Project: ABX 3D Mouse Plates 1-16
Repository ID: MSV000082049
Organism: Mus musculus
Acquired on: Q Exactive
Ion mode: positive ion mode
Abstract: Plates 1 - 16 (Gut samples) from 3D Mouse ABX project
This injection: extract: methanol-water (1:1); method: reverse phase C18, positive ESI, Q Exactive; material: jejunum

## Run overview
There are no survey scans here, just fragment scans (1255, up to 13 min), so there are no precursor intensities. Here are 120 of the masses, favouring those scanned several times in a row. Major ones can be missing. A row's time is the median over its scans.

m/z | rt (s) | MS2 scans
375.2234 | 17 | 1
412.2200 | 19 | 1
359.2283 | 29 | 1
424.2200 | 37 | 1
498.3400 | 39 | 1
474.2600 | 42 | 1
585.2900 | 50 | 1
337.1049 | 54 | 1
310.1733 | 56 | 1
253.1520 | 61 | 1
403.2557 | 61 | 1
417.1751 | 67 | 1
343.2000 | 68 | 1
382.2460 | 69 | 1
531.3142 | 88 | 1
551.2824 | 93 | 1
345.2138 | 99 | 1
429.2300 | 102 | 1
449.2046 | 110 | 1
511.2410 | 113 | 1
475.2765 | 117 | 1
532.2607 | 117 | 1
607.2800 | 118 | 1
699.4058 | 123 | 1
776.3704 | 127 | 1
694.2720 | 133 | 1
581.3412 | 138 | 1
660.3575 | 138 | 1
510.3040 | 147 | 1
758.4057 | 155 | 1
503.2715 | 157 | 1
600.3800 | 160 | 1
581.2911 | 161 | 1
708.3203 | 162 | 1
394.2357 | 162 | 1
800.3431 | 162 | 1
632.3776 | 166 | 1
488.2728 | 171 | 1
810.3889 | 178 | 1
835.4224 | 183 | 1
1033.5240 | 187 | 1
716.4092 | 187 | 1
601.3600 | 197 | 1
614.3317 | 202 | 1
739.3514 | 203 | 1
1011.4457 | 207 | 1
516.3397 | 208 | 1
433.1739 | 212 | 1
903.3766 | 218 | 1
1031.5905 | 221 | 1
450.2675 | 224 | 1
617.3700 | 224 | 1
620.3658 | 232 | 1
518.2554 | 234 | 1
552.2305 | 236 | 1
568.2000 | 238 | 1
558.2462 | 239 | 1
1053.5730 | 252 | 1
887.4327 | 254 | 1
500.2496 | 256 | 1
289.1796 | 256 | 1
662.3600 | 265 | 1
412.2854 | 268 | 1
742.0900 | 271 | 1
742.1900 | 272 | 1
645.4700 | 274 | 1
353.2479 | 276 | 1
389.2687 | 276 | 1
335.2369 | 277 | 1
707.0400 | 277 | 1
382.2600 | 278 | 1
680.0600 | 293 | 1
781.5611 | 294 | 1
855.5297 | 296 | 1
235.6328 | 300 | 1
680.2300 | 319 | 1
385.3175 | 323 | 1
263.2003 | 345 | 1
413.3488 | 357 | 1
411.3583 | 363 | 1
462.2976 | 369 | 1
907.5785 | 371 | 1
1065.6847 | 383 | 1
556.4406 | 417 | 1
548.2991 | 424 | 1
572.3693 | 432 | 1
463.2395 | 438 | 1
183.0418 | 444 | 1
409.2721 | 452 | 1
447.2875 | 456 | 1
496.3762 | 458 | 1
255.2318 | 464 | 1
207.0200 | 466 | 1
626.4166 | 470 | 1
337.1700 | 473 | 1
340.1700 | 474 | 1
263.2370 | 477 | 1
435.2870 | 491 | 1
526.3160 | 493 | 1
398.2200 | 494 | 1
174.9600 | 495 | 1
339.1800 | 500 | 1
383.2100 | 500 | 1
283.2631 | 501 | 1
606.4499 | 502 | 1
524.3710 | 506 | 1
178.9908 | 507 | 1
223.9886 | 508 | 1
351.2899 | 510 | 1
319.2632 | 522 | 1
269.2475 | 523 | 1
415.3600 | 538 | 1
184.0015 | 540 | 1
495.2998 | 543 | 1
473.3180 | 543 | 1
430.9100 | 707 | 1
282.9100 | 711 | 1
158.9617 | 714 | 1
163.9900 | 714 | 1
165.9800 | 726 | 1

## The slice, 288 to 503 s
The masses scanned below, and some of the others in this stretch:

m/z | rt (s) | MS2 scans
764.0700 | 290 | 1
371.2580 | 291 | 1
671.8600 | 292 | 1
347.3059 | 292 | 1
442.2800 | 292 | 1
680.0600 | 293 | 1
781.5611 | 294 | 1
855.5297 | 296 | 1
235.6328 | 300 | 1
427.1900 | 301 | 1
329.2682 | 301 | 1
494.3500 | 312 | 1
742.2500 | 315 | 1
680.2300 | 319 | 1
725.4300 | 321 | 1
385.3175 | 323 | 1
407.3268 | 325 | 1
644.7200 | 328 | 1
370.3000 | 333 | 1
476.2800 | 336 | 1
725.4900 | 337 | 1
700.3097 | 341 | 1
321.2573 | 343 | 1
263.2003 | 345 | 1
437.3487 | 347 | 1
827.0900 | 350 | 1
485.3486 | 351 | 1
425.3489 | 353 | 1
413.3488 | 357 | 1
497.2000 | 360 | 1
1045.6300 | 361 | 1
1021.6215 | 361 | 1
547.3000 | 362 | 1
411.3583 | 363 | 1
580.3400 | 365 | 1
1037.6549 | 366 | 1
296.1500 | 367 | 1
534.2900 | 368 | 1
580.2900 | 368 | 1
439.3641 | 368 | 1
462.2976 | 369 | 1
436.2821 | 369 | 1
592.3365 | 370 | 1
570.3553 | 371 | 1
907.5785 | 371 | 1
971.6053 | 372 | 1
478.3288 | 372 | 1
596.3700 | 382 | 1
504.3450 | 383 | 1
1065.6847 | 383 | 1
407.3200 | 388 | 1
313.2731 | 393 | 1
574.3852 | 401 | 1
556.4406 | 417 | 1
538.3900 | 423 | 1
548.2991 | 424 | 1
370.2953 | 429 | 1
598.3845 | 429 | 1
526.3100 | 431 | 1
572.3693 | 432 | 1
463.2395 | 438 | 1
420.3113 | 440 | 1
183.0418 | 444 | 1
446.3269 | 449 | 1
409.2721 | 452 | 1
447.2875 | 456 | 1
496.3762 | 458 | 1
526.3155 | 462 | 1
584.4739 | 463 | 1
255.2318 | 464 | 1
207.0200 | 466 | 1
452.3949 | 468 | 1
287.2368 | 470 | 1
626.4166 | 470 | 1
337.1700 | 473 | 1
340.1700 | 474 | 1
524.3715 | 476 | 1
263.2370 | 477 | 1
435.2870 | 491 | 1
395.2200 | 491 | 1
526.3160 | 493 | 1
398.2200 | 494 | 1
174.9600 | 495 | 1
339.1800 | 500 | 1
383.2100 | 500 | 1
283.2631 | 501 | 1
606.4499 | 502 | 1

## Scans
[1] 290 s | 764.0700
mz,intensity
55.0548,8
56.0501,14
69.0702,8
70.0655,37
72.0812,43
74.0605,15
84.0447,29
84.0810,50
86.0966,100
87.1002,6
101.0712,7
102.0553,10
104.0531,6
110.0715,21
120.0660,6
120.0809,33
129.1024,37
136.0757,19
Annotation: Fragments with one fitting formula: 136.0757 C8H10NO+, 120.0809 C8H10N+, 120.0660 C4H10NO3+, 110.0715 C5H8N3+, 102.0553 C4H8NO2+, 101.0712 C4H9N2O+, 86.0966 C5H12N+, 84.0810 C5H10N+, 84.0447 C4H6NO+, 74.0605 C3H8NO+, 72.0812 C4H10N+, 70.0655 C4H8N+, 69.0702 C5H9+, 56.0501 C3H6N+, 55.0548 C4H7+. Possible markers: 136.0757 (tyrosine immonium), 120.0809 (phenylalanine immonium), 110.0715 (histidine immonium). No confident formula. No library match.

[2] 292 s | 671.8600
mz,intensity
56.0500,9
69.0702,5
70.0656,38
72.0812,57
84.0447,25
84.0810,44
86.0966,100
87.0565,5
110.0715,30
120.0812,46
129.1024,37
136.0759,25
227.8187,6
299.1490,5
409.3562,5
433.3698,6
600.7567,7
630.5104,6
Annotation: Fragments with one fitting formula: 136.0759 C8H10NO+, 120.0812 C8H10N+, 110.0715 C5H8N3+, 86.0966 C5H12N+, 84.0810 C5H10N+, 84.0447 C4H6NO+, 72.0812 C4H10N+, 70.0656 C4H8N+, 56.0500 C3H6N+. Possible markers: 136.0759 (tyrosine immonium), 120.0812 (phenylalanine immonium), 110.0715 (histidine immonium). No confident formula. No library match.

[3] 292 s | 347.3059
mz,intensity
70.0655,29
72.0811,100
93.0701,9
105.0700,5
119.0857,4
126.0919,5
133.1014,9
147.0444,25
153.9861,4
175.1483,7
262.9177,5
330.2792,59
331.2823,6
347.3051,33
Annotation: Ion formula C22H39N2O+; adduct and structure open.
Assigned peaks:
  m/z 347.3051 C22H39N2O+ (precursor)
  m/z 330.2792 C22H36NO+ (loss of NH3)
  m/z 175.1483 C13H19+
  m/z 133.1014 C10H13+
  m/z 126.0919 C7H12NO+
  m/z 119.0857 C9H11+
  m/z 105.0700 C8H9+
  m/z 93.0701 C7H9+
  m/z 72.0811 C4H10N+
  m/z 70.0655 C4H8N+

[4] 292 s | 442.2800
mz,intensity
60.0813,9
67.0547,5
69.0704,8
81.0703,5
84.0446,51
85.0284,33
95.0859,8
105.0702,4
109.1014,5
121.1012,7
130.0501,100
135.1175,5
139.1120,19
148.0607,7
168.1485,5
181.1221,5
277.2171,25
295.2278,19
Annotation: Ion C23H40NO7+, likely [M+H]+ of C23H39NO7; structure open. Likely class: Carboxylic acids and derivatives.
Assigned peaks:
  m/z 295.2278 C18H31O3+
  m/z 277.2171 C18H29O2+
  m/z 181.1221 C11H17O2+
  m/z 148.0607 C5H10NO4+
  m/z 139.1120 C9H15O+
  m/z 135.1175 C10H15+
  m/z 130.0501 C5H8NO3+
  m/z 121.1012 C9H13+
  m/z 109.1014 C8H13+
  m/z 105.0702 C8H9+
  m/z 95.0859 C7H11+
  m/z 85.0284 C4H5O2+
  m/z 84.0446 C4H6NO+
  m/z 81.0703 C6H9+
  m/z 69.0704 C5H9+
  m/z 67.0547 C5H7+
  m/z 60.0813 C3H10N+

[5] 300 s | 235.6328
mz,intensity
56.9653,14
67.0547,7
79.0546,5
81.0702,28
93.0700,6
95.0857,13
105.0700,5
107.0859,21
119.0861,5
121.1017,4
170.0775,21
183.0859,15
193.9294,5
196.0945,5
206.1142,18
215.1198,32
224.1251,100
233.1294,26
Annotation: No confident formula. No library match.

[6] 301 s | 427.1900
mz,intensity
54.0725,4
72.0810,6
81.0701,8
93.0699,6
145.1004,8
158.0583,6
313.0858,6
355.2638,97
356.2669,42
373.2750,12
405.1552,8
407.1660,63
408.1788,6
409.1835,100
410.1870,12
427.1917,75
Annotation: Fragments with one fitting formula: 93.0699 C7H9+, 81.0701 C6H9+, 72.0810 C4H10N+. No confident formula. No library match.

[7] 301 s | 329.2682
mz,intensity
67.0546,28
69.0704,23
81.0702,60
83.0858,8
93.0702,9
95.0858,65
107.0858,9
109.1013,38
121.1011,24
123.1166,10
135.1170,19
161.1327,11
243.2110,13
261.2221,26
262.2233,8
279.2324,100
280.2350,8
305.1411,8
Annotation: Ion formula C19H37O4+; adduct and structure open.
Assigned peaks:
  m/z 279.2324 C18H31O2+
  m/z 261.2221 C18H29O+
  m/z 243.2110 C18H27+
  m/z 161.1327 C12H17+
  m/z 135.1170 C10H15+
  m/z 123.1166 C9H15+
  m/z 121.1011 C9H13+
  m/z 109.1013 C8H13+
  m/z 107.0858 C8H11+
  m/z 95.0858 C7H11+
  m/z 93.0702 C7H9+
  m/z 83.0858 C6H11+
  m/z 81.0702 C6H9+
  m/z 69.0704 C5H9+
  m/z 67.0546 C5H7+

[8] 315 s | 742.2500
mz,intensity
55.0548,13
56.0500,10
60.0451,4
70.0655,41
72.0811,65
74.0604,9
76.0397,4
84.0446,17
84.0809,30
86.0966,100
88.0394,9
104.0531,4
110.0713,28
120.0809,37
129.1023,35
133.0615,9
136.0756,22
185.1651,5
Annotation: Fragments with one fitting formula: 136.0756 C8H10NO+, 120.0809 C8H10N+, 110.0713 C5H8N3+, 88.0394 C3H6NO2+, 86.0966 C5H12N+, 84.0809 C5H10N+, 84.0446 C4H6NO+, 74.0604 C3H8NO+, 72.0811 C4H10N+, 70.0655 C4H8N+, 56.0500 C3H6N+, 55.0548 C4H7+. Possible markers: 136.0756 (tyrosine immonium), 120.0809 (phenylalanine immonium), 110.0713 (histidine immonium). Candidate ion formulas, none certain: C28H44N3O20+ 0.11. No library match.

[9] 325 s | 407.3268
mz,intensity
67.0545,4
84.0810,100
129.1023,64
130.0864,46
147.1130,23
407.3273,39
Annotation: Ion C24H43N2O3+, likely [M+H]+ of C24H42N2O3; structure open.
Assigned peaks:
  m/z 407.3273 C24H43N2O3+ (precursor)
  m/z 147.1130 C6H15N2O2+
  m/z 130.0864 C6H12NO2+
  m/z 84.0810 C5H10N+
  m/z 67.0545 C5H7+

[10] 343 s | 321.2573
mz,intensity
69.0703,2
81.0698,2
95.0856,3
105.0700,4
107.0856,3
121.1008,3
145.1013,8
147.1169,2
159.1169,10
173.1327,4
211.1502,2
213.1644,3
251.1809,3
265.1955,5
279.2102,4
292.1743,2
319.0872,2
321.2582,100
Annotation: Ion formula C24H33+; adduct and structure open.
Assigned peaks:
  m/z 321.2582 C24H33+ (precursor)
  m/z 279.2102 C21H27+ (loss of C3H6)
  m/z 265.1955 C20H25+ (loss of C4H8)
  m/z 213.1644 C16H21+
  m/z 173.1327 C13H17+
  m/z 159.1169 C12H15+
  m/z 147.1169 C11H15+
  m/z 145.1013 C11H13+
  m/z 121.1008 C9H13+
  m/z 107.0856 C8H11+
  m/z 105.0700 C8H9+
  m/z 95.0856 C7H11+
  m/z 81.0698 C6H9+
  m/z 69.0703 C5H9+

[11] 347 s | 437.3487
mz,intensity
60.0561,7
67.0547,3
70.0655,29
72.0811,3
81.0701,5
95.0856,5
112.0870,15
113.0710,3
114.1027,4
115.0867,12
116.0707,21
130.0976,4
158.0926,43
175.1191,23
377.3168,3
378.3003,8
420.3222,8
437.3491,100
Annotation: Ion C24H45N4O3+, likely [M+H]+ of C24H44N4O3; structure open. Likely class: Carboxylic acids and derivatives.
Assigned peaks:
  m/z 437.3491 C24H45N4O3+ (precursor)
  m/z 420.3222 C24H42N3O3+ (loss of NH3)
  m/z 378.3003 C23H40NO3+ (loss of CH5N3)
  m/z 377.3168 C23H41N2O2+ (loss of CH4N2O)
  m/z 175.1191 C6H15N4O2+
  m/z 158.0926 C6H12N3O2+
  m/z 130.0976 C5H12N3O+
  m/z 116.0707 C5H10NO2+
  m/z 115.0867 C5H11N2O+
  m/z 114.1027 C5H12N3+
  m/z 113.0710 C5H9N2O+
  m/z 112.0870 C5H10N3+
  m/z 95.0856 C7H11+
  m/z 81.0701 C6H9+
  m/z 72.0811 C4H10N+
  m/z 70.0655 C4H8N+
  m/z 67.0547 C5H7+

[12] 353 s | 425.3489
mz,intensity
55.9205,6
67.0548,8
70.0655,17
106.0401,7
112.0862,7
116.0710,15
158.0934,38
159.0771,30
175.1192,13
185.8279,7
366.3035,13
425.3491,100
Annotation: Ion C23H45N4O3+, likely [M+H]+ of C23H44N4O3; structure open. Likely class: Carboxylic acids and derivatives.
Assigned peaks:
  m/z 425.3491 C23H45N4O3+ (precursor)
  m/z 175.1192 C6H15N4O2+
  m/z 159.0771 C6H11N2O3+
  m/z 158.0934 C6H12N3O2+
  m/z 116.0710 C5H10NO2+
  m/z 112.0862 C5H10N3+
  m/z 106.0401 C5H4N3+
  m/z 70.0655 C4H8N+
  m/z 67.0548 C5H7+

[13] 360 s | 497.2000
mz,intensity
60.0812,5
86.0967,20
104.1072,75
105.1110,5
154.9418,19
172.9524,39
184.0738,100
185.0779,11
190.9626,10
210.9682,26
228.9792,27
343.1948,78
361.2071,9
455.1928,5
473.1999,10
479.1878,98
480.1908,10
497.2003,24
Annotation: Fragments with one fitting formula: 104.1072 C5H14NO+, 86.0967 C5H12N+, 60.0812 C3H10N+. Possible markers: 104.1072 (choline). No confident formula. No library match.

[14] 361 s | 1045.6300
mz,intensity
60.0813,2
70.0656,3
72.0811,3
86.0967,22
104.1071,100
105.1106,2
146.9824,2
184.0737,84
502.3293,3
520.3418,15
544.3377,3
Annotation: Fragments with one fitting formula: 104.1071 C5H14NO+, 86.0967 C5H12N+. Possible markers: 104.1071 (choline). No confident formula. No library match.

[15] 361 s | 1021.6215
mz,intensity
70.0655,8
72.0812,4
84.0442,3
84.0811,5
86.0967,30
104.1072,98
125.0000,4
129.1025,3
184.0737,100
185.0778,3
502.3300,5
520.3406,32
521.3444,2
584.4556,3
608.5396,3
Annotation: Fragments with one fitting formula: 104.1072 C5H14NO+, 86.0967 C5H12N+, 70.0655 C4H8N+. Possible markers: 104.1072 (choline). No confident formula. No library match.

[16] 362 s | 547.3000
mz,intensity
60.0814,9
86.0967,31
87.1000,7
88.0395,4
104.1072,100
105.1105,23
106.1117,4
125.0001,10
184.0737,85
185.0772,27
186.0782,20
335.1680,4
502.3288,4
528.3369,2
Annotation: Fragments with one fitting formula: 104.1072 C5H14NO+, 86.0967 C5H12N+, 60.0814 C3H10N+. Possible markers: 104.1072 (choline). No confident formula. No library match.

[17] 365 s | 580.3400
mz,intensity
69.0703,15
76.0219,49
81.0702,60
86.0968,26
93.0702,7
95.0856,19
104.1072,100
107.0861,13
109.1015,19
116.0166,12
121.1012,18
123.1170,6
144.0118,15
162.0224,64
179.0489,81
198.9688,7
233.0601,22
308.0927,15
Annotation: [M+H]+ of C30H49N3O6S; a weak lead is CC(C)=CCCC(C)=CCCC(C)=CCCC(C)=CCSCC(NC(=O)CCC(N)C(=O)O)C(=O)NCC(=O)O or something close to it.
Assigned peaks:
  m/z 162.0224 C5H8NO3S+
  m/z 144.0118 C5H6NO2S+
  m/z 123.1170 C9H15+
  m/z 121.1012 C9H13+
  m/z 116.0166 C4H6NOS+
  m/z 109.1015 C8H13+
  m/z 107.0861 C8H11+
  m/z 104.1072 C5H14NO+
  m/z 95.0856 C7H11+
  m/z 93.0702 C7H9+
  m/z 86.0968 C5H12N+
  m/z 81.0702 C6H9+
  m/z 76.0219 C2H6NS+
  m/z 69.0703 C5H9+

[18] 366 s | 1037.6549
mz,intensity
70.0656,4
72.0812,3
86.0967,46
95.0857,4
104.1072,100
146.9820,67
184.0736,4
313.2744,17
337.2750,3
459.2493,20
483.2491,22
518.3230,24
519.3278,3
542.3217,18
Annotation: Tentatively the lipid LPC 17:1 or its isomer PC O-17:1 (C25H50NO7P, [2M+Na]+). Another ion of the same compound would help confirm this.
Assigned peaks:
  m/z 146.9820 C2H5NaO4P+
  m/z 104.1072 C5H14NO+
  m/z 86.0967 C5H12N+

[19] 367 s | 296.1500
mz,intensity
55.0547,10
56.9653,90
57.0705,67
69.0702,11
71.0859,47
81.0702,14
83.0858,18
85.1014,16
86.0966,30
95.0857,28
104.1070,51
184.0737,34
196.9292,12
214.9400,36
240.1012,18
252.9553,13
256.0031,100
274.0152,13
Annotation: Fragments with one fitting formula: 104.1070 C5H14NO+, 95.0857 C7H11+, 86.0966 C5H12N+, 85.1014 C6H13+, 83.0858 C6H11+, 81.0702 C6H9+, 71.0859 C5H11+, 69.0702 C5H9+, 57.0705 C4H9+, 55.0547 C4H7+. Possible markers: 104.1070 (choline). No confident formula. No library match.

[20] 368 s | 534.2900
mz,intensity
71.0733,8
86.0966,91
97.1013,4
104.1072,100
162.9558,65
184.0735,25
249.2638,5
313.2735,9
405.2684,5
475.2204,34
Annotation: Fragments with one fitting formula: 104.1072 C5H14NO+, 86.0966 C5H12N+. Possible markers: 104.1072 (choline). No confident formula. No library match.

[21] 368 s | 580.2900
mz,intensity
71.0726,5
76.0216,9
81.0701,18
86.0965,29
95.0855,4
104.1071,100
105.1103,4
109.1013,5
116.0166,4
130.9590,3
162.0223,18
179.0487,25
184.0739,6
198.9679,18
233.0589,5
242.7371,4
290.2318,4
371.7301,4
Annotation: Fragments with one fitting formula: 109.1013 C8H13+, 104.1071 C5H14NO+, 86.0965 C5H12N+, 81.0701 C6H9+. Possible markers: 104.1071 (choline). Candidate ion formulas, none certain: C28H47NNaO8S+ 0.10. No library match.

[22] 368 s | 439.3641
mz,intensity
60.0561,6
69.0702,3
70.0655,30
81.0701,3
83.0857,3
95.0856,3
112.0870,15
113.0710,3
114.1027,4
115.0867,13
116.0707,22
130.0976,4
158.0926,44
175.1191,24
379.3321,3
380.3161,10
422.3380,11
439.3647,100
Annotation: Tentatively the lipid FA 18:1 amide of arginine (C24H46N4O3, [M+H]+).
Assigned peaks:
  m/z 439.3647 C24H47N4O3+ (precursor)
  m/z 422.3380 C24H44N3O3+ (loss of NH3)
  m/z 380.3161 C23H42NO3+ (loss of CH5N3)
  m/z 379.3321 C23H43N2O2+ (loss of CH4N2O)
  m/z 175.1191 C6H15N4O2+
  m/z 158.0926 C6H12N3O2+
  m/z 130.0976 C5H12N3O+
  m/z 116.0707 C5H10NO2+
  m/z 115.0867 C5H11N2O+
  m/z 114.1027 C5H12N3+
  m/z 113.0710 C5H9N2O+
  m/z 112.0870 C5H10N3+
  m/z 95.0856 C7H11+
  m/z 83.0857 C6H11+
  m/z 81.0701 C6H9+
  m/z 70.0655 C4H8N+
  m/z 69.0702 C5H9+

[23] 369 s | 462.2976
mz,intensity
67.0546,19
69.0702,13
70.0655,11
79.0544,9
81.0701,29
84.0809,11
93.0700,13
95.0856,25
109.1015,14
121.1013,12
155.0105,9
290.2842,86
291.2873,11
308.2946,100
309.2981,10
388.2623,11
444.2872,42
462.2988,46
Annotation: Likely the lipid LPE O-18:3 (C23H44NO6P, [M+H]+).
Assigned peaks:
  m/z 462.2988 C23H45NO6P+ (precursor)
  m/z 444.2872 C23H43NO5P+ (loss of H2O)
  m/z 388.2623 C20H39NO4P+ (loss of C3H6O2)
  m/z 308.2946 C20H38NO+
  m/z 290.2842 C20H36N+
  m/z 155.0105 C3H8O5P+
  m/z 121.1013 C9H13+
  m/z 109.1015 C8H13+
  m/z 95.0856 C7H11+
  m/z 93.0700 C7H9+
  m/z 84.0809 C5H10N+
  m/z 81.0701 C6H9+
  m/z 79.0544 C6H7+
  m/z 70.0655 C4H8N+
  m/z 69.0702 C5H9+
  m/z 67.0546 C5H7+

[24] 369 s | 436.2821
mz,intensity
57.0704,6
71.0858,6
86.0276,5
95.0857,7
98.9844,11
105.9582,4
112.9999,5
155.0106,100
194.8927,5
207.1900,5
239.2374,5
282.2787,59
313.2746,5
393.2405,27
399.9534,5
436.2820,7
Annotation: Likely the lipid LPE 16:0 (C21H44NO7P, [M+H-H2O]+).
Assigned peaks:
  m/z 436.2820 C21H43NO6P+ (precursor)
  m/z 393.2405 C19H38O6P+ (loss of C2H5N)
  m/z 313.2746 C19H37O3+
  m/z 282.2787 C18H36NO+
  m/z 239.2374 C16H31O+
  m/z 155.0106 C3H8O5P+
  m/z 112.9999 CH6O4P+
  m/z 98.9844 H4O4P+
  m/z 95.0857 C7H11+
  m/z 71.0858 C5H11+
  m/z 57.0704 C4H9+

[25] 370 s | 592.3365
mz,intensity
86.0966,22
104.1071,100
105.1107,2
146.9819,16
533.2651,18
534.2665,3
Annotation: Likely the lipid LPC 22:5 (C30H52NO7P, [M+Na]+).
Assigned peaks:
  m/z 533.2651 C27H43NaO7P+ (loss of C3H9N)
  m/z 146.9819 C2H5NaO4P+
  m/z 104.1071 C5H14NO+
  m/z 86.0966 C5H12N+

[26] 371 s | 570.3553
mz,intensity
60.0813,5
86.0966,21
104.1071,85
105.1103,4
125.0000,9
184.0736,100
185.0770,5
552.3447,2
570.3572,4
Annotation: Appears at about the same time as scan 25, and together they fit one molecule, C30H52NO7P, as [M+Na]+ there and [M+H]+ here. lysophosphatidylcholine; LPC 22:5; C30H52NO7P; [M+H]+.
Assigned peaks:
  m/z 570.3572 C30H53NO7P+ (precursor)
  m/z 184.0736 C5H15NO4P+
  m/z 125.0000 C2H6O4P+
  m/z 104.1071 C5H14NO+
  m/z 86.0966 C5H12N+
  m/z 60.0813 C3H10N+

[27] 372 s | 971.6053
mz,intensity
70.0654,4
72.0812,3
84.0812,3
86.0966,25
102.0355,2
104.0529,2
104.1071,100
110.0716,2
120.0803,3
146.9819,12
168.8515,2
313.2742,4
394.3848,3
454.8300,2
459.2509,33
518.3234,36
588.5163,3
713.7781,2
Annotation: Fragments with one fitting formula: 104.1071 C5H14NO+, 86.0966 C5H12N+. Possible markers: 104.1071 (choline), 86.0966 (leucine or isoleucine immonium). No confident formula. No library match.

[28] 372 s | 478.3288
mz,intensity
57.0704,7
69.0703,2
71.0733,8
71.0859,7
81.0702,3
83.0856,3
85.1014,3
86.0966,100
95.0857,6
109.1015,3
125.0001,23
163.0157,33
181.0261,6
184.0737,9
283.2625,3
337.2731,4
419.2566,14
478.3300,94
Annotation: Likely the lipid LPC 16:0 (C24H50NO7P, [M+H-H2O]+).
Assigned peaks:
  m/z 478.3300 C24H49NO6P+ (precursor)
  m/z 419.2566 C21H40O6P+ (loss of C3H9N)
  m/z 337.2731 C21H37O3+
  m/z 184.0737 C5H15NO4P+
  m/z 181.0261 C5H10O5P+
  m/z 163.0157 C5H8O4P+
  m/z 125.0001 C2H6O4P+
  m/z 95.0857 C7H11+
  m/z 86.0966 C5H12N+
  m/z 71.0859 C5H11+
  m/z 57.0704 C4H9+

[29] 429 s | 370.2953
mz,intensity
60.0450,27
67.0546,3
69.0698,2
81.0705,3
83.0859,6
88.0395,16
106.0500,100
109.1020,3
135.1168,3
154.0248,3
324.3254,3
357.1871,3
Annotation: Ion formula C21H40NO4+; adduct and structure open. Likely class: Carboxylic acids and derivatives.
Assigned peaks:
  m/z 106.0500 C3H8NO3+
  m/z 88.0395 C3H6NO2+
  m/z 83.0859 C6H11+
  m/z 60.0450 C2H6NO+

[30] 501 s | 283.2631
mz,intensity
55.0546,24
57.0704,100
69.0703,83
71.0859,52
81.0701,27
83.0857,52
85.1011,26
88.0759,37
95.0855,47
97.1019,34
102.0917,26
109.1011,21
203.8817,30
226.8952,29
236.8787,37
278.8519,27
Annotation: Ion formula C18H35O2+; adduct and structure open.
Assigned peaks:
  m/z 109.1011 C8H13+
  m/z 97.1019 C7H13+
  m/z 95.0855 C7H11+
  m/z 85.1011 C6H13+
  m/z 83.0857 C6H11+
  m/z 81.0701 C6H9+
  m/z 71.0859 C5H11+
  m/z 69.0703 C5H9+
  m/z 57.0704 C4H9+
  m/z 55.0546 C4H7+
Structure candidates for C18H36O3 [M+H-H2O]+, most likely first:
  2-Hydroxyethyl palmitate, CCCCCCCCCCCCCCCC(=O)OCCO, p=28%
  not listed, p=72%

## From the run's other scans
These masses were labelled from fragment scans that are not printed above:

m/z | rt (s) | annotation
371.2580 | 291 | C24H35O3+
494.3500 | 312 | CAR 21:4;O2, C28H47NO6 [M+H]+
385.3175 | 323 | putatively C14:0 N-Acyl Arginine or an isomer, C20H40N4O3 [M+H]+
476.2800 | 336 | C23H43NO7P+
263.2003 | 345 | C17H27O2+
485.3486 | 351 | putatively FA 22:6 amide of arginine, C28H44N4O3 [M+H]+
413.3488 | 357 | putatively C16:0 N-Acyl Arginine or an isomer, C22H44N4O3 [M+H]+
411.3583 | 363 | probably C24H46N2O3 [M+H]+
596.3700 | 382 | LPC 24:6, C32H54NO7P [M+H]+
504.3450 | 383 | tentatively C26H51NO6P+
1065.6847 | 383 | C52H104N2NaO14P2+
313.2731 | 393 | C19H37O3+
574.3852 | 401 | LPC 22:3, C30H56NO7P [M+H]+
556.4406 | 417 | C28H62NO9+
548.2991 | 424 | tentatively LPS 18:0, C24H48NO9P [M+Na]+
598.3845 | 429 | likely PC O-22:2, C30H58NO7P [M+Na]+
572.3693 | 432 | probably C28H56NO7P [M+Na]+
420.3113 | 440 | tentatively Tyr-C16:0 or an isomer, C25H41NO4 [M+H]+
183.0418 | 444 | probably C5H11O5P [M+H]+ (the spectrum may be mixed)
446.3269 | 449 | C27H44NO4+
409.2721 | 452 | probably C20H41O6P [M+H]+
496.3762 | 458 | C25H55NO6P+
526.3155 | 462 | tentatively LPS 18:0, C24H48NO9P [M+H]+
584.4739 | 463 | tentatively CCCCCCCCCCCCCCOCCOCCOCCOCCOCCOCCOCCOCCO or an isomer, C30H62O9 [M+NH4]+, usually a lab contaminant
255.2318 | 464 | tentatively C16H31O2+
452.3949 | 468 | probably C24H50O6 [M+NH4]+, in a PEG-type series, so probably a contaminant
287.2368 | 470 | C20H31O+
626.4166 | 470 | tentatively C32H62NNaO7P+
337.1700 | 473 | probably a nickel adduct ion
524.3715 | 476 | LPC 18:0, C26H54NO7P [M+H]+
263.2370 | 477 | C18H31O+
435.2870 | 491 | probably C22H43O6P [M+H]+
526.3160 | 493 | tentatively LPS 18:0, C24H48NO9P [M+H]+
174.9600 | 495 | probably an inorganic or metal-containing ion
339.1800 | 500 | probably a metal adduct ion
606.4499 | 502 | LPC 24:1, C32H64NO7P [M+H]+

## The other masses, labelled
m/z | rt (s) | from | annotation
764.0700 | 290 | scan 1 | no label
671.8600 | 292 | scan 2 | no label
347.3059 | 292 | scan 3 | C22H39N2O+
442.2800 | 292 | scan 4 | probably C23H39NO7 [M+H]+
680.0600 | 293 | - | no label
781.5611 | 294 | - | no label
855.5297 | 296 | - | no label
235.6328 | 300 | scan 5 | no label
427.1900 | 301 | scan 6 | no label
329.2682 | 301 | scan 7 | C19H37O4+
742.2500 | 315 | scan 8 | no label
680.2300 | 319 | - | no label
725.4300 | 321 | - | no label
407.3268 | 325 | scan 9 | probably C24H42N2O3 [M+H]+
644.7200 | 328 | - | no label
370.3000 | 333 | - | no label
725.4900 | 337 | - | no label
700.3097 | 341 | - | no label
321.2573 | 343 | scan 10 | C24H33+
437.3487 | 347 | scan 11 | probably C24H44N4O3 [M+H]+
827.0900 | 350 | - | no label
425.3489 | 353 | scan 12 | probably C23H44N4O3 [M+H]+
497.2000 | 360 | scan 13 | no label
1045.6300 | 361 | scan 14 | no label
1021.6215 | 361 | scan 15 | no label
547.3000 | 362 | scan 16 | no label
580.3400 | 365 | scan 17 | tentatively CC(C)=CCCC(C)=CCCC(C)=CCCC(C)=CCSCC(NC(=O)CCC(N)C(=O)O)C(=O)NCC(=O)O or an isomer, C30H49N3O6S [M+H]+
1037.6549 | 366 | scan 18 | tentatively LPC 17:1 or its isomer PC O-17:1, C25H50NO7P [2M+Na]+
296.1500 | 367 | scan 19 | no label
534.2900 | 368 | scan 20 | no label
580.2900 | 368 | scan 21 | no label
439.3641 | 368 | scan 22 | tentatively FA 18:1 amide of arginine, C24H46N4O3 [M+H]+
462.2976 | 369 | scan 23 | likely LPE O-18:3, C23H44NO6P [M+H]+
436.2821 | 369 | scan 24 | likely LPE 16:0, C21H44NO7P [M+H-H2O]+
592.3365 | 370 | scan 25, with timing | probably [M+Na]+ of the molecule that gives 570.3553 (LPC 22:5)
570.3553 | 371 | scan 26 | LPC 22:5, C30H52NO7P [M+H]+
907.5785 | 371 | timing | probably [2M+H]+ of the molecule that gives 436.2821 (likely LPE 16:0)
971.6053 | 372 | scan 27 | no label
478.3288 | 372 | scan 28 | likely LPC 16:0, C24H50NO7P [M+H-H2O]+
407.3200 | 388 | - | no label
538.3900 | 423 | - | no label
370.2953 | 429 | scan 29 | C21H40NO4+
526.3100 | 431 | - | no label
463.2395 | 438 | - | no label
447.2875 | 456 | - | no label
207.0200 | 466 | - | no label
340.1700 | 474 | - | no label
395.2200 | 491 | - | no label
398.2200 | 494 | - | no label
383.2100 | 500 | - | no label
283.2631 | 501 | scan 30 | C18H35O2+

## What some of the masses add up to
- At 369 s, 2 masses probably come from one molecule, likely LPE 16:0 (C21H44NO7P): 436.2821 [M+H-H2O]+ and 907.5785 [2M+H]+.
- At 371 s, 2 masses probably come from one molecule, LPC 22:5 (C30H52NO7P): 570.3553 [M+H]+ and 592.3365 [M+Na]+.